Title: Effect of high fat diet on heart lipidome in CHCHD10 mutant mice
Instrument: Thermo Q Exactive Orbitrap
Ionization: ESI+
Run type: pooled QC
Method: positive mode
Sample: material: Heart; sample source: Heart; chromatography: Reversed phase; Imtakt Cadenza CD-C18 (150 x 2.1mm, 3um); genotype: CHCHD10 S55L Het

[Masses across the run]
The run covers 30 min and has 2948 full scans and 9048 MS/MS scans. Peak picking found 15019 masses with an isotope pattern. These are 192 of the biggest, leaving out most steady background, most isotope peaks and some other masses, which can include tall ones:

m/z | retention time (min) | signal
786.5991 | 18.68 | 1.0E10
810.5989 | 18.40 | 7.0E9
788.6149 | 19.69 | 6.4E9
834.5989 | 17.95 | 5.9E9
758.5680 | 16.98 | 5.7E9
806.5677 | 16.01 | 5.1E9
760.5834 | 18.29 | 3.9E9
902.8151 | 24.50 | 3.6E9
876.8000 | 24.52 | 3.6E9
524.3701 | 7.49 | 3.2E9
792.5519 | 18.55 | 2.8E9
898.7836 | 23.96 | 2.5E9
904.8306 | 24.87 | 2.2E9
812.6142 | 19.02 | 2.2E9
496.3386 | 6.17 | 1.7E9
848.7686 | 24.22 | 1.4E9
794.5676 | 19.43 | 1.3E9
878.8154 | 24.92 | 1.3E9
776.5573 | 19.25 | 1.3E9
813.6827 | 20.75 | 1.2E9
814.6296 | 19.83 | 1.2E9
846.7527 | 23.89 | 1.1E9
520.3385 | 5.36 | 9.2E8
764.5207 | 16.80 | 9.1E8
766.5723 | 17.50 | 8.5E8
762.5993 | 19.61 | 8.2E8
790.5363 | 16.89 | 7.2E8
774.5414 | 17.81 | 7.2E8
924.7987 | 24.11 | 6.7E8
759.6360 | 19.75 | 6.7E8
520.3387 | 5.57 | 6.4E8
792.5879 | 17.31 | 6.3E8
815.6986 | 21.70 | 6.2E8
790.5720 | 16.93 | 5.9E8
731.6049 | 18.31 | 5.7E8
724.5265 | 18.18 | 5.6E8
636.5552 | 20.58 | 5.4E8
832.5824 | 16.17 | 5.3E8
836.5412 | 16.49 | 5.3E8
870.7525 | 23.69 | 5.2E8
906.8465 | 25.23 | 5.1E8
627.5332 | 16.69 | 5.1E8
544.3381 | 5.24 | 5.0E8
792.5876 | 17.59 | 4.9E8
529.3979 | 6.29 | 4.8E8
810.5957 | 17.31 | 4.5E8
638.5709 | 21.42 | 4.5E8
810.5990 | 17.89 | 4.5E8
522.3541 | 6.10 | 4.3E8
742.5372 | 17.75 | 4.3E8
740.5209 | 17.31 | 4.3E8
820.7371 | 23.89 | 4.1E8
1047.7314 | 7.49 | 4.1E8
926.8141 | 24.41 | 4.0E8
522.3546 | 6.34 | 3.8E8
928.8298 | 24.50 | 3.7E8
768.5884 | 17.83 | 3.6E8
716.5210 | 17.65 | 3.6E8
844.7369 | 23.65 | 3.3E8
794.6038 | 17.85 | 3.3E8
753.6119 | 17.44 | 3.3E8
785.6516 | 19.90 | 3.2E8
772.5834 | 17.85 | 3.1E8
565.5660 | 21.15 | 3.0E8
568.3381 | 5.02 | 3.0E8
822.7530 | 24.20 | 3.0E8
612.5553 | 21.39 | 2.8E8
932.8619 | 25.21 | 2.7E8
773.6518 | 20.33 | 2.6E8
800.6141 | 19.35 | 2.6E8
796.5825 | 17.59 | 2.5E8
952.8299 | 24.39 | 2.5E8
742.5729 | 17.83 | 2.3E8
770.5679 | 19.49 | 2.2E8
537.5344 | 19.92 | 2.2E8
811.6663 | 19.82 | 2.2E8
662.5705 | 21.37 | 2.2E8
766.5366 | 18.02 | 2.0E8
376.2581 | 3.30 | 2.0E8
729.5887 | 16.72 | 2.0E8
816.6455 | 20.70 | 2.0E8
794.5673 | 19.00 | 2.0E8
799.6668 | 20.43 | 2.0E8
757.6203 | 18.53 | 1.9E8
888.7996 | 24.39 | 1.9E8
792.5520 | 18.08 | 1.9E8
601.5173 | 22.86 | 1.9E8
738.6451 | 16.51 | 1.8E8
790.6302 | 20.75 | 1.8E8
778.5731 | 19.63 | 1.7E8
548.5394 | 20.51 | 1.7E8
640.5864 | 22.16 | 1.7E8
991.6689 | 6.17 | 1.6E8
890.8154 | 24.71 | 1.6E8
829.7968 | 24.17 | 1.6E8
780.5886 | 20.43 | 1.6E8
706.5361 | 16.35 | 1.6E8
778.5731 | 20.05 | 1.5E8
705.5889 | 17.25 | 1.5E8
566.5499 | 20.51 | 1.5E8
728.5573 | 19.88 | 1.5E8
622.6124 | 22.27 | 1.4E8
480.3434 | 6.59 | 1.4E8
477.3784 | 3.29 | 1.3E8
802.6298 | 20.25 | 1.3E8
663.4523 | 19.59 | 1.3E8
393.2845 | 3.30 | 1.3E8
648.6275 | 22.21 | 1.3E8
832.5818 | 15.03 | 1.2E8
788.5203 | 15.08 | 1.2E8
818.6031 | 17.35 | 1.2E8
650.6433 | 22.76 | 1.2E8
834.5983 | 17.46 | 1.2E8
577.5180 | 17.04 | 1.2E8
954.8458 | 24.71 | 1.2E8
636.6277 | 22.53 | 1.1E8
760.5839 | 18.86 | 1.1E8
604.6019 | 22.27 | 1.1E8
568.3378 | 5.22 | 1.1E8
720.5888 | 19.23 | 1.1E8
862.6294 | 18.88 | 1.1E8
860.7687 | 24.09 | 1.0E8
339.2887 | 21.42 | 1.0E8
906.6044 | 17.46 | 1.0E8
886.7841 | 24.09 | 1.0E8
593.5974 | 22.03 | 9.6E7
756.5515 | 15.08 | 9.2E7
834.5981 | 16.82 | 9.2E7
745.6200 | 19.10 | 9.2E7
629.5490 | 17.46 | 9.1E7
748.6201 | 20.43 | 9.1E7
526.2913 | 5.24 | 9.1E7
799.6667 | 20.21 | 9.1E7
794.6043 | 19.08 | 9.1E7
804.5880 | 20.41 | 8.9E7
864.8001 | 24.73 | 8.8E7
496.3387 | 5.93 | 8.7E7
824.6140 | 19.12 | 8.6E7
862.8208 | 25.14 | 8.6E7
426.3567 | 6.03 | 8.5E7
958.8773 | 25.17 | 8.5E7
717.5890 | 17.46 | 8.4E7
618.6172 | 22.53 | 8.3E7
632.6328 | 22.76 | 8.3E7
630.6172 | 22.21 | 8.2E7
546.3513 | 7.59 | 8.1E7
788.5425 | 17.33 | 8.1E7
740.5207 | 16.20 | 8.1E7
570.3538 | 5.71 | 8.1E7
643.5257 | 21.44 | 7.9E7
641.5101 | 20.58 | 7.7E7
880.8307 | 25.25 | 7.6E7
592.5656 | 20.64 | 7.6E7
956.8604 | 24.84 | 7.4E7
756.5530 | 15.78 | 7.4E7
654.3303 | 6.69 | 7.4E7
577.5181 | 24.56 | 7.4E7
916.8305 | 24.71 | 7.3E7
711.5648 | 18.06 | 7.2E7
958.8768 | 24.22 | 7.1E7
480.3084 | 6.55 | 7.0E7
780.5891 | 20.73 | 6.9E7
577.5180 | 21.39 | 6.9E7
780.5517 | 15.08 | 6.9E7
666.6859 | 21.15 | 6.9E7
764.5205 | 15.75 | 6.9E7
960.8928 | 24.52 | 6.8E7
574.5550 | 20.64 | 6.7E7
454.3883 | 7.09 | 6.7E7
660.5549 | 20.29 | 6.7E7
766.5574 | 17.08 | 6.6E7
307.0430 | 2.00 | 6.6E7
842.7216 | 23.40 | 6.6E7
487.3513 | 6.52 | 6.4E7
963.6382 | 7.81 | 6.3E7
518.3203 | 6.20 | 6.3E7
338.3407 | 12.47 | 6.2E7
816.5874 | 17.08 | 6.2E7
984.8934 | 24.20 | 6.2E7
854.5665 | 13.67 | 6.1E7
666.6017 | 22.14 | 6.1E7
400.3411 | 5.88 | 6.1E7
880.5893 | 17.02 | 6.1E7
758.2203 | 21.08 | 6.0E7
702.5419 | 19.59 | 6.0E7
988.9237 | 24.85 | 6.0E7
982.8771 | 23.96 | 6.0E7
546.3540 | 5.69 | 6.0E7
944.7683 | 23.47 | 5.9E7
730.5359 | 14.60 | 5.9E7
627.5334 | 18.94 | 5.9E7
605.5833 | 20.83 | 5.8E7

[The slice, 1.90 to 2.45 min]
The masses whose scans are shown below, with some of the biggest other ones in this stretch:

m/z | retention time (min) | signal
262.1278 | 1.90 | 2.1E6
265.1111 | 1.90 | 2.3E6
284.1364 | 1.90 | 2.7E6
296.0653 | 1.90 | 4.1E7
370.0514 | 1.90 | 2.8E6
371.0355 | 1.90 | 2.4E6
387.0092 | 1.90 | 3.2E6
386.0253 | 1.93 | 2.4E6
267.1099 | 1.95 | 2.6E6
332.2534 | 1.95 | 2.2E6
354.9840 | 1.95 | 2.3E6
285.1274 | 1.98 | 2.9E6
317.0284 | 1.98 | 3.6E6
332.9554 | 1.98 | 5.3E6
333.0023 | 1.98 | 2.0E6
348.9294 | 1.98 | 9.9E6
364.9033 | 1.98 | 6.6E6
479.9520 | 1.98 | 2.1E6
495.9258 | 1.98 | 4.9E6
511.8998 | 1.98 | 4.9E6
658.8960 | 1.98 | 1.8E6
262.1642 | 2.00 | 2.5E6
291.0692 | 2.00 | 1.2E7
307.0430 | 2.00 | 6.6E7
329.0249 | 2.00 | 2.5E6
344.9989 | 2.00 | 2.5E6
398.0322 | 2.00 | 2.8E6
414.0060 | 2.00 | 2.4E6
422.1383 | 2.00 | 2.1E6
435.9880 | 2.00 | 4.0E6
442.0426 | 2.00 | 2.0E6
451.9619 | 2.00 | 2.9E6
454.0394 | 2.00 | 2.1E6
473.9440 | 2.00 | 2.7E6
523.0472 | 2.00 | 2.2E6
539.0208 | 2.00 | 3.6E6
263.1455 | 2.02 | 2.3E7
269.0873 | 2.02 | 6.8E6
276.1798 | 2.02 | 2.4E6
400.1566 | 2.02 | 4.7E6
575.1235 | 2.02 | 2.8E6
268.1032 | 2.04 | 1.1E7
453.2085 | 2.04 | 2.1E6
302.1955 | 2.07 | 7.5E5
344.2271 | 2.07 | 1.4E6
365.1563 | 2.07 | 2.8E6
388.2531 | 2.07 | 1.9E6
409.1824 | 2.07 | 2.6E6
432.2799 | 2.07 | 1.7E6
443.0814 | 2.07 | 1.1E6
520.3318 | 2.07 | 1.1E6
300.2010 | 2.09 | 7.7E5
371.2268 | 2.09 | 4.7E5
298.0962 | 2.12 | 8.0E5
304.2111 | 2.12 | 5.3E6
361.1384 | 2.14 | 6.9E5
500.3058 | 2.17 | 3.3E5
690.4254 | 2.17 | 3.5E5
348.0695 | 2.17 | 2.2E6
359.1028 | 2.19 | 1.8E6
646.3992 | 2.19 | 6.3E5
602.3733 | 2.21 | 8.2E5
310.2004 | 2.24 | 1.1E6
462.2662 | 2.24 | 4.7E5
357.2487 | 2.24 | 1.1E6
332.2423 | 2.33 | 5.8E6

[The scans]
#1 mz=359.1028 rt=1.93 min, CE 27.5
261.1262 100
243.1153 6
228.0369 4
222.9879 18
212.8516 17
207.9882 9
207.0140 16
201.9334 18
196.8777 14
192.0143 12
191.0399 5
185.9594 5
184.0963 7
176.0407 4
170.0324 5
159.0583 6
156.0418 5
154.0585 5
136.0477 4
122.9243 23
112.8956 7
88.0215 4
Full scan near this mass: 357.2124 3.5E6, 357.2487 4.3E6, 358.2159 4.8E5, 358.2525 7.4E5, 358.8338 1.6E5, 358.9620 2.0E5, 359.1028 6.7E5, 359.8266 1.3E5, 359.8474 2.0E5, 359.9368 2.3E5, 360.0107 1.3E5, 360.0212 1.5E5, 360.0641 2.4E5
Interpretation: C11H24N2O7PS+; most likely C11H23N2O7PS as [M+H]+. No structure assigned.
Ranked candidates for C11H23N2O7PS [M+H]+:
Phosphopantetheine, CC(C)(COP(=O)(O)O)C(O)C(=O)NCCC(=O)NCCS: 0.45
4'-Phosphopantetheine, CC(C)(COO[PH](=O)O)C(O)C(=O)NCCC(=O)NCCS: 0.09
not listed: 0.46

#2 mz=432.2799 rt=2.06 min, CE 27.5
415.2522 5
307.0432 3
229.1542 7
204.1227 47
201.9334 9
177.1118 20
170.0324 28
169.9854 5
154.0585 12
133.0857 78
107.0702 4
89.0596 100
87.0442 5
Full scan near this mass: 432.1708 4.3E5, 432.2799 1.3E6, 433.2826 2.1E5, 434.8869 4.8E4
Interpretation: Composition C18H42NO10+; not identified further. Class: Organooxygen compounds.

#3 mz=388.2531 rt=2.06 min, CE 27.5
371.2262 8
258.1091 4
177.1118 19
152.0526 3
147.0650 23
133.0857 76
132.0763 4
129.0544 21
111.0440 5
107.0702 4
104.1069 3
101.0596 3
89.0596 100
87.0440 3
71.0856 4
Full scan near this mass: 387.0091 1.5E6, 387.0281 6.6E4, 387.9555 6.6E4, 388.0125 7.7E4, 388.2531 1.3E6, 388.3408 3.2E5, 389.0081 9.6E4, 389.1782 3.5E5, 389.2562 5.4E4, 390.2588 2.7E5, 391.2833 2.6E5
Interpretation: [M+NH4]+ of C16H34O9; probably Octaethylene glycol, OCCOCCOCCOCCOCCOCCOCCOCCO or a near isomer. Class: Organooxygen compounds.
Ranked candidates for C16H34O9 [M+NH4]+:
Octaethylene glycol, OCCOCCOCCOCCOCCOCCOCCOCCO: 0.43
not listed: 0.57

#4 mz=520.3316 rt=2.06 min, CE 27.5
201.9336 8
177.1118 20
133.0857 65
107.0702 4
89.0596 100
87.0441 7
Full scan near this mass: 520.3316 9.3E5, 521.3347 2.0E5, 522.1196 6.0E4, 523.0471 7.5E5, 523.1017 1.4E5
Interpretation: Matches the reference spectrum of undecaethylene glycol. Formula C22H46O12, ion [M+NH4]+, structure OCCOCCOCCOCCOCCOCCOCCOCCOCCOCCOCCO. Class: Organic oxygen compounds > Organooxygen compounds.

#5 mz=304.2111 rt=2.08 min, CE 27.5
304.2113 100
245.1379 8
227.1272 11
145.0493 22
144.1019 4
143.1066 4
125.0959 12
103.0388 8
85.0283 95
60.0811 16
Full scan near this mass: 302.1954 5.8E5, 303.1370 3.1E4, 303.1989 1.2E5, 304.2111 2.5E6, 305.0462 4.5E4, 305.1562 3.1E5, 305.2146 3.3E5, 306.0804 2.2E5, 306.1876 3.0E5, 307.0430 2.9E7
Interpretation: Fragments are those of a acylcarnitine. Mass fits CAR 8:0;O, C15H29NO5, as [M+H]+.

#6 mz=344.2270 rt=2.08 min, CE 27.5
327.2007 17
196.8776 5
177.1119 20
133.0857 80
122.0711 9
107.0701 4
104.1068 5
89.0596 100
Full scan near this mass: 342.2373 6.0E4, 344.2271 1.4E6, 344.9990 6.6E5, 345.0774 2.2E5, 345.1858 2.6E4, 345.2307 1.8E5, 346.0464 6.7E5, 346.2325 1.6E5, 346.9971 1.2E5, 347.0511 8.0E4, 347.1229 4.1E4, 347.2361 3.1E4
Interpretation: Best structure, with high confidence: heptaethylene glycol, OCCOCCOCCOCCOCCOCCOCCO (C14H30O8, [M+NH4]+). Class: Organooxygen compounds.
Ranked candidates for C14H30O8 [M+NH4]+:
heptaethylene glycol, OCCOCCOCCOCCOCCOCCOCCO: 0.95
not listed: 0.05

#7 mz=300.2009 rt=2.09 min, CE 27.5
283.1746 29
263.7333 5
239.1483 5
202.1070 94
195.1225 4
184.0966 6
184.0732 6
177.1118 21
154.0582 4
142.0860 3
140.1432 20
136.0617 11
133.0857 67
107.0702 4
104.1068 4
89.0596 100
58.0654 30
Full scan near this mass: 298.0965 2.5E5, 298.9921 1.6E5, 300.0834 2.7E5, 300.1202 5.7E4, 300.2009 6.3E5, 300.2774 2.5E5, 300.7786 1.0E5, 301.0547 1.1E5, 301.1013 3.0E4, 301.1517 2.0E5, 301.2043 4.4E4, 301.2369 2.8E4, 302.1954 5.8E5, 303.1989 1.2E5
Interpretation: Assigned ions: 202.1070 C9H16NO4+, 89.0596 C4H9O2+. Tentative composition C12H30NO7+. The spectrum may be mixed.

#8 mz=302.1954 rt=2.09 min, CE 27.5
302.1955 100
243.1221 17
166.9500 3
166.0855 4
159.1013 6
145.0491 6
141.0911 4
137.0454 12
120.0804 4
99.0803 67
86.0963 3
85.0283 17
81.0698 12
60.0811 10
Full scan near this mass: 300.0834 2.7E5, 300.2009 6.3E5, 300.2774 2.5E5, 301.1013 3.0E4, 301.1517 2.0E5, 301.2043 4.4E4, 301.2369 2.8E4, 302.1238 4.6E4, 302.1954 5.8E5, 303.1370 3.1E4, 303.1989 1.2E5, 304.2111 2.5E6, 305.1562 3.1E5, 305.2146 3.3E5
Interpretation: C15H28NO5+; most likely C15H27NO5 as [M+H]+. No structure assigned. Class: Fatty Acyls.

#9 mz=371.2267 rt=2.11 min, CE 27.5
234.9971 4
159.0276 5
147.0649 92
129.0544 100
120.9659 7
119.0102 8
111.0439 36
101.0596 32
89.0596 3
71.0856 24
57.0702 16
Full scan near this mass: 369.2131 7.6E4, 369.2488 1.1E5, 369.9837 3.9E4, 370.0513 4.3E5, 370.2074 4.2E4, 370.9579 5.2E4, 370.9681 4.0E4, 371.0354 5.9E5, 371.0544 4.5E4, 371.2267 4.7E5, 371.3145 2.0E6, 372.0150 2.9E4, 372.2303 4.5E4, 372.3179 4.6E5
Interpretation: Appears at about the same time as scan 3, and the two masses fit one molecule, C16H34O9, as [M+NH4]+ there and [M+H]+ here. The ion is then C16H35O9+.

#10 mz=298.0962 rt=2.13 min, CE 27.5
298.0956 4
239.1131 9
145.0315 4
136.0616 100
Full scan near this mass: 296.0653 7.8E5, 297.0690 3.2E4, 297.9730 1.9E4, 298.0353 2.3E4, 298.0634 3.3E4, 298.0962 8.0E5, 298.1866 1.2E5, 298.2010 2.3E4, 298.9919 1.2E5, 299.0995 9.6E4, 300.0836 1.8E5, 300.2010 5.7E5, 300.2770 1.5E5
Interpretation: 5'-methylthioadenosine, C11H15N5O3S, [M+H]+, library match (level 2). SMILES CSCC1OC(n2cnc3c(N)ncnc32)C(O)C1O. Belongs to Nucleosides, nucleotides, and analogues / 5-deoxyribonucleosides.

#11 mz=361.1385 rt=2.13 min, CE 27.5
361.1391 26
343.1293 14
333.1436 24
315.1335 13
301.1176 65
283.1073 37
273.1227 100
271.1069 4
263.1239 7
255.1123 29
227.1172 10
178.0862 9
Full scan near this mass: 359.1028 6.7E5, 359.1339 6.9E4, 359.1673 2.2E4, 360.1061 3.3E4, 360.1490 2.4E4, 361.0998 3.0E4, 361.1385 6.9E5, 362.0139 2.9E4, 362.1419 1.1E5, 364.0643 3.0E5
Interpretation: Fragments: 301.1176 C16H17N2O4+, 283.1073 C16H15N2O3+, 273.1227 C15H17N2O3+. C18H21N2O6+; most likely C18H20N2O6 as [M+H]+. No structure assigned.
Ranked candidates for C18H20N2O6 [M+H]+:
CC1=C(CCC(=O)O)C(=Cc2[nH]c(C=O)c(C)c2CCC(=O)O)NC1=O (in silico): 0.09
Cc1c(-c2[nH]c(C=O)c(CCC(=O)O)c2C)[nH]c(C=O)c1CCC(=O)O (in silico): 0.03
Cc1c(C=O)[nH]c(-c2[nH]c(C=O)c(C)c2CCC(=O)O)c1CCC(=O)O (in silico): 0.03
not listed: 0.85

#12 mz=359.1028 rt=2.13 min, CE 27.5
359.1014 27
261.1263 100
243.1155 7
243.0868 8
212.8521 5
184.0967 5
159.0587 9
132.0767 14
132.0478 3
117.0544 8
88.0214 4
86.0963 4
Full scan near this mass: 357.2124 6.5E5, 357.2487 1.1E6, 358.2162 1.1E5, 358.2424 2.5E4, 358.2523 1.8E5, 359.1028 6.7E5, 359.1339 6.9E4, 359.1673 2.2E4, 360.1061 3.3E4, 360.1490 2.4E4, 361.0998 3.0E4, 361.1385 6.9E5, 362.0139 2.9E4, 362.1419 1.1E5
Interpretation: Assigned ions: 261.1263 C11H21N2O3S+, 184.0967 C9H14NO3+, 159.0587 C6H11N2OS+, 117.0544 C5H9O3+, 86.0963 C5H12N+. Tentatively Phosphopantetheine, CC(C)(COP(=O)(O)O)C(O)C(=O)NCCC(=O)NCCS (C11H23N2O7PS, [M+H]+). Class: Organic phosphoric acids and derivatives.
Ranked candidates for C11H23N2O7PS [M+H]+:
Phosphopantetheine, CC(C)(COP(=O)(O)O)C(O)C(=O)NCCC(=O)NCCS: 0.51
4'-Phosphopantetheine, CC(C)(COO[PH](=O)O)C(O)C(=O)NCCC(=O)NCCS: 0.13
not listed: 0.36

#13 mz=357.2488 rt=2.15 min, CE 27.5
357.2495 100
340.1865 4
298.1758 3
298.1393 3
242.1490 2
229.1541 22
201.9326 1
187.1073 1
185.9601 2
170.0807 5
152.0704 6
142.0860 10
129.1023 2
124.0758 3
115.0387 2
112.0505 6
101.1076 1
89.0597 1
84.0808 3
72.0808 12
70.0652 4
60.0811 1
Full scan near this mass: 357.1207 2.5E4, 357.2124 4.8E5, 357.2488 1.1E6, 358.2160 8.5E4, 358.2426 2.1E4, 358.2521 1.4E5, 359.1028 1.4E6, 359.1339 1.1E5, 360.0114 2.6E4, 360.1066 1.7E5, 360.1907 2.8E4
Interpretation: Tentative composition C17H33N4O4+. This spectrum alone may not be enough to confirm it.

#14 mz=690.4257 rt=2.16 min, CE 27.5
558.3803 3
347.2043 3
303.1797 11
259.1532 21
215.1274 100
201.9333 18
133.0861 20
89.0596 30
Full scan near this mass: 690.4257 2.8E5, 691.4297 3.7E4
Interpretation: C31H64NO15+; most likely C31H60O15 as [M+NH4]+. No structure assigned.
Ranked candidates for C31H60O15 [M+NH4]+:
O=C(O)CCCCCCCC(=O)OCCOCCOCCOCCOCCOCCOCCOCCOCCOCCOCCO (in silico): 0.20
not listed: 0.80

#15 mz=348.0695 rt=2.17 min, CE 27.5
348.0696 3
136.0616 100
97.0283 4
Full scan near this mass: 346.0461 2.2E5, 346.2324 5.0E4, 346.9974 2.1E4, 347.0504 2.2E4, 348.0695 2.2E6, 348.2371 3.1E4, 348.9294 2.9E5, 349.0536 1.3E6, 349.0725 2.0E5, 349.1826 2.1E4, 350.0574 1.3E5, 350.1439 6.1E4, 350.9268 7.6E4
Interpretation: Peaks explained: 136.0616 C5H6N5+, 97.0283 C5H5O2+. Tentatively adenosine 5'-monophosphate, Nc1ncnc2c1ncn2C1OC(COP(=O)(O)O)C(O)C1O (C10H14N5O7P, [M+H]+). Class: Purine nucleotides.
Ranked candidates for C10H14N5O7P [M+H]+:
adenosine 5'-monophosphate, Nc1ncnc2c1ncn2C1OC(COP(=O)(O)O)C(O)C1O: 0.58
3'-AMP, Nc1ncnc2c1ncn2C1OC(CO)C(OP(=O)(O)O)C1O: 0.03
not listed: 0.39

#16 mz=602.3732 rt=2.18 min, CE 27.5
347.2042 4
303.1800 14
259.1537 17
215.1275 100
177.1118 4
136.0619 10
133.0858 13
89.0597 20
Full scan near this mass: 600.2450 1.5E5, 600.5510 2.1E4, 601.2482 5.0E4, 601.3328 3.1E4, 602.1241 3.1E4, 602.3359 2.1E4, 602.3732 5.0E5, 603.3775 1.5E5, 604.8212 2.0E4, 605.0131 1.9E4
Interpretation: Fragment formulas: 303.1800 C15H27O6+, 259.1537 C13H23O5+, 215.1275 C11H19O4+, 89.0597 C4H9O2+. C27H56NO13+; most likely C27H52O13 as [M+NH4]+. No structure assigned.
Ranked candidates for C27H52O13 [M+NH4]+:
O=C(O)CCCCCCCC(=O)OCCOCCOCCOCCOCCOCCOCCOCCOCCO (in silico): 0.15
O=C(CCCCCCCC(=O)OCCOCCOCCOCCOCCO)OCCOCCOCCOCCO (in silico): 0.07
not listed: 0.78

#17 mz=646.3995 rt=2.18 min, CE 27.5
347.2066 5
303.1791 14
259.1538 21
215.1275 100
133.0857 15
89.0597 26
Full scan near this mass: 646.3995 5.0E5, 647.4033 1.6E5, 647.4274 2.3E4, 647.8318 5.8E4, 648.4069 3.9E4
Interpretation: Peaks explained: 215.1275 C11H19O4+, 89.0597 C4H9O2+. C29H60NO14+; most likely C29H56O14 as [M+NH4]+. No structure assigned.
Ranked candidates for C29H56O14 [M+NH4]+:
O=C(O)CCCCCCCC(=O)OCCOCCOCCOCCOCCOCCOCCOCCOCCOCCO (in silico): 0.16
not listed: 0.84

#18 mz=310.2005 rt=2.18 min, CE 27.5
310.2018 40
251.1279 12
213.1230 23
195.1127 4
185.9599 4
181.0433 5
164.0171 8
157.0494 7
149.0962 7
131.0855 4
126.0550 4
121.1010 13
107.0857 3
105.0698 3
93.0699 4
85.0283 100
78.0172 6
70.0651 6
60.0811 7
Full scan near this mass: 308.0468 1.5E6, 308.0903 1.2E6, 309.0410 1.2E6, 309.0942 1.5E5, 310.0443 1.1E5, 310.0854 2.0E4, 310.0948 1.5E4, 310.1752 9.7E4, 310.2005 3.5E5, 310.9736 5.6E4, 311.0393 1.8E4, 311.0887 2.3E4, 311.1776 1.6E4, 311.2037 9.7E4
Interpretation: acylcarnitine; CAR 10:3; C17H27NO4; [M+H]+.

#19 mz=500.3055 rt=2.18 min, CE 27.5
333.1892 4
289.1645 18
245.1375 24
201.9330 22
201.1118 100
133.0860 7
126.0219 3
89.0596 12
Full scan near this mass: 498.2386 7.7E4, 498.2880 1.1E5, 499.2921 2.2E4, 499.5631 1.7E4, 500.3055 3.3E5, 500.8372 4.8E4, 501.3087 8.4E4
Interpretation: C22H46NO11+; most likely C22H42O11 as [M+NH4]+. No structure assigned.

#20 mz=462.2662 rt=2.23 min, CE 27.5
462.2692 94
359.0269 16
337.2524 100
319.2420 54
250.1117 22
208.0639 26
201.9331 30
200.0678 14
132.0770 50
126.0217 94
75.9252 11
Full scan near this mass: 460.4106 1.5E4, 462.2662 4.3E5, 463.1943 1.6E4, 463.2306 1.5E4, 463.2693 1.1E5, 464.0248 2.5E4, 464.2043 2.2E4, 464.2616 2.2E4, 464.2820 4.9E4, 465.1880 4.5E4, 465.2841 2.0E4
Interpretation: Assigned ions: 337.2524 C24H33O+, 319.2420 C24H31+, 126.0217 C2H8NO3S+. Composition C26H40NO4S+; not identified further. Class: Steroids and steroid derivatives.

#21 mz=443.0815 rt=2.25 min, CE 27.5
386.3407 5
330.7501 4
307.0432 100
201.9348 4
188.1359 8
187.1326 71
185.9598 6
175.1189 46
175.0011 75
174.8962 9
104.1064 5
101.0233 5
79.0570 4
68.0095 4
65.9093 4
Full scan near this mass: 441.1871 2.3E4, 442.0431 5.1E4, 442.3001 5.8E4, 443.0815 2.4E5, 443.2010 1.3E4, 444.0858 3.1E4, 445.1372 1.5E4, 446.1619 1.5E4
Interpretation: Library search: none. No formula scored well. Low-mass fragments fit 104.1064 C5H14NO+.

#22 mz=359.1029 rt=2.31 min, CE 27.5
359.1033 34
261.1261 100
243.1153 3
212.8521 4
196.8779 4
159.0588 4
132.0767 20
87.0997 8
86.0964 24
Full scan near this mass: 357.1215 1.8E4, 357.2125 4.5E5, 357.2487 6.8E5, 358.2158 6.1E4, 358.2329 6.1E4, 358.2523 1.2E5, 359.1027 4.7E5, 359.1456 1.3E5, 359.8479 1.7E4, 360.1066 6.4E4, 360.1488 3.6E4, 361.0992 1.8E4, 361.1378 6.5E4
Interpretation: Tentatively Phosphopantetheine, CC(C)(COP(=O)(O)O)C(O)C(=O)NCCC(=O)NCCS (C11H23N2O7PS, [M+H]+). Class: Organic phosphoric acids and derivatives.
Ranked candidates for C11H23N2O7PS [M+H]+:
Phosphopantetheine, CC(C)(COP(=O)(O)O)C(O)C(=O)NCCC(=O)NCCS: 0.50
4'-Phosphopantetheine, CC(C)(COO[PH](=O)O)C(O)C(=O)NCCC(=O)NCCS: 0.13
not listed: 0.37

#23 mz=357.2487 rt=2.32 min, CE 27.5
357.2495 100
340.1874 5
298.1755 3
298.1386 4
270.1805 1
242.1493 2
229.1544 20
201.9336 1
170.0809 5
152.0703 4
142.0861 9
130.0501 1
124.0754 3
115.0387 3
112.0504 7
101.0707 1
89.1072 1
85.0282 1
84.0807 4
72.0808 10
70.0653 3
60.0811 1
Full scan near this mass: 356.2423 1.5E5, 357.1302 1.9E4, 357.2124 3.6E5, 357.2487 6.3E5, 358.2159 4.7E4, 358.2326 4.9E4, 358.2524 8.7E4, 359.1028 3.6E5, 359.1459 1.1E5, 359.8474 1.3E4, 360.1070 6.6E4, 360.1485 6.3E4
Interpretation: Tentative composition C17H33N4O4+. This spectrum alone may not be enough to confirm it.

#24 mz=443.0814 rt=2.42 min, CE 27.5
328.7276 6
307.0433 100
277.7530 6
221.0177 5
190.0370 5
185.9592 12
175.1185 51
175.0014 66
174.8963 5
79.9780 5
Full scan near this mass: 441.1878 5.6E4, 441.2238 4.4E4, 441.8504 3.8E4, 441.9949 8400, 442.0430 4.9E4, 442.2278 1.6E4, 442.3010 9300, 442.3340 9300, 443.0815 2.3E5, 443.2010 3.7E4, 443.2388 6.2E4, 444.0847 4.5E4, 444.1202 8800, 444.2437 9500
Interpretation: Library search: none. No formula scored well.

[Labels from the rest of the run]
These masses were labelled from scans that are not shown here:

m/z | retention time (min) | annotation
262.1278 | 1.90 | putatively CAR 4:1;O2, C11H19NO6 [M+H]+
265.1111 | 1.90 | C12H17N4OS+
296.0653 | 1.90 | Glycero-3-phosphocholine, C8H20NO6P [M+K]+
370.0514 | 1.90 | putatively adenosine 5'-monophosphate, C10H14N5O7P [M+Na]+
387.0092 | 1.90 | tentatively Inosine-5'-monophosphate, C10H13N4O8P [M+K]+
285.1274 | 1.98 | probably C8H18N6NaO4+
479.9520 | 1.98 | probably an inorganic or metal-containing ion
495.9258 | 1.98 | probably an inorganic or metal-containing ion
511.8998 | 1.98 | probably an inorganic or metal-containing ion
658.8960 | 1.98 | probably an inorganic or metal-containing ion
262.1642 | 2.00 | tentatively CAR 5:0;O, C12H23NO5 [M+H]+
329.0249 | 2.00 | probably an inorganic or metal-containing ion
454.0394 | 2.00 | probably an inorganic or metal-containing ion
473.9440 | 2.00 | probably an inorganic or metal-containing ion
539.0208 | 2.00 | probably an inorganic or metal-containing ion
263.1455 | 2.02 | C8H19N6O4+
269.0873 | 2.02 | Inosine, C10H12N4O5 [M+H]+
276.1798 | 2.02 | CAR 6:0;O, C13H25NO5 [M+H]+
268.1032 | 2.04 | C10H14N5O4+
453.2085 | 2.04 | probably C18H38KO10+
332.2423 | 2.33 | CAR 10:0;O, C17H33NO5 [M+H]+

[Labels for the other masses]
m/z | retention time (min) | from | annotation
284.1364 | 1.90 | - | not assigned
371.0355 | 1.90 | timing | probably [M+Na]+ of the molecule that gives 387.0092 (tentatively Inosine-5'-monophosphate)
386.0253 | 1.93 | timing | probably [M+K]+ of the molecule that gives 370.0514 (putatively adenosine 5'-monophosphate)
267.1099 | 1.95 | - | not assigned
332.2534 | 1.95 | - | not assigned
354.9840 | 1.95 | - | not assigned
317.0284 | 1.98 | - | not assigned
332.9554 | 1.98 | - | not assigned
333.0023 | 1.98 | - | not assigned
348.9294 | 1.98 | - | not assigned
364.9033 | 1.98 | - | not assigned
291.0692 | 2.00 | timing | probably [M+Na]+ of the molecule that gives 269.0873 (Inosine)
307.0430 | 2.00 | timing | probably [M+K]+ of the molecule that gives 269.0873 (Inosine)
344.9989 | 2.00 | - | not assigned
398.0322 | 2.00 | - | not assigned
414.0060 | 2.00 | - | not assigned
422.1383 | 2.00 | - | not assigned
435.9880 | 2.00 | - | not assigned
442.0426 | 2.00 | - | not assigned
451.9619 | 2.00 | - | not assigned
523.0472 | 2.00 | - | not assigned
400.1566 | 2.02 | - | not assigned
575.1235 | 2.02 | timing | probably [2M+K]+ of the molecule that gives 269.0873 (Inosine)
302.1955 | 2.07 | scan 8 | probably C15H27NO5 [M+H]+
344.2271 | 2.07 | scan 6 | heptaethylene glycol, C14H30O8 [M+NH4]+, usually a lab contaminant
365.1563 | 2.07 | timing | probably [M+K]+ of the molecule that gives 344.2271 (heptaethylene glycol), usually a lab contaminant
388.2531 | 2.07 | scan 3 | likely Octaethylene glycol or an isomer, C16H34O9 [M+NH4]+, usually a lab contaminant
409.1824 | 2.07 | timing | probably [M+K]+ of the molecule that gives 388.2531 (likely Octaethylene glycol or an isomer), usually a lab contaminant
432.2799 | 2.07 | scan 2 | C18H42NO10+
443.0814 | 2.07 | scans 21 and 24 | not assigned
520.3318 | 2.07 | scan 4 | putatively undecaethylene glycol, C22H46O12 [M+NH4]+, usually a lab contaminant
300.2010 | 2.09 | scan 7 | tentatively C12H30NO7+ (the spectrum may be mixed)
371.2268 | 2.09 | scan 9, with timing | probably [M+H]+ of the molecule that gives 388.2531 (likely Octaethylene glycol or an isomer), usually a lab contaminant
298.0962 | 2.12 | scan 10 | putatively 5'-methylthioadenosine, C11H15N5O3S [M+H]+
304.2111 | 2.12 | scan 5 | CAR 8:0;O, C15H29NO5 [M+H]+
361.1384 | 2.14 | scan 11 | probably C18H20N2O6 [M+H]+
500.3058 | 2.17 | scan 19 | probably C22H42O11 [M+NH4]+
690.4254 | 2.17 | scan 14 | probably C31H60O15 [M+NH4]+
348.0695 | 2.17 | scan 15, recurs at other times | tentatively adenosine 5'-monophosphate, C10H14N5O7P [M+H]+ (perhaps background, or a peak's tail)
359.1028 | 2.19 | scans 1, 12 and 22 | tentatively Phosphopantetheine, C11H23N2O7PS [M+H]+
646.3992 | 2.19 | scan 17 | probably C29H56O14 [M+NH4]+
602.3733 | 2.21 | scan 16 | probably C27H52O13 [M+NH4]+
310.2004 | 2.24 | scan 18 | CAR 10:3, C17H27NO4 [M+H]+
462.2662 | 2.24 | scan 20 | C26H40NO4S+
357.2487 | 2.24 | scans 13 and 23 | tentatively C17H33N4O4+

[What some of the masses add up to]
- At 1.90 min, 2 masses probably come from one molecule, putatively adenosine 5'-monophosphate (C10H14N5O7P): 370.0514 [M+Na]+ and 386.0253 [M+K]+.
- At 1.90 min, 2 masses probably come from one molecule, tentatively Inosine-5'-monophosphate (C10H13N4O8P): 387.0092 [M+K]+ and 371.0355 [M+Na]+.
- At 2.02 min, 4 masses probably come from one molecule, Inosine (C10H12N4O5): 269.0873 [M+H]+, 291.0692 [M+Na]+, 307.0430 [M+K]+ and 575.1235 [2M+K]+.
- At 2.07 min, 3 masses probably come from one molecule, likely Octaethylene glycol or an isomer (C16H34O9), usually a lab contaminant: 388.2531 [M+NH4]+, 371.2268 [M+H]+ and 409.1824 [M+K]+.
- At 2.07 min, 2 masses probably come from one molecule, heptaethylene glycol (C14H30O8), usually a lab contaminant: 344.2271 [M+NH4]+ and 365.1563 [M+K]+.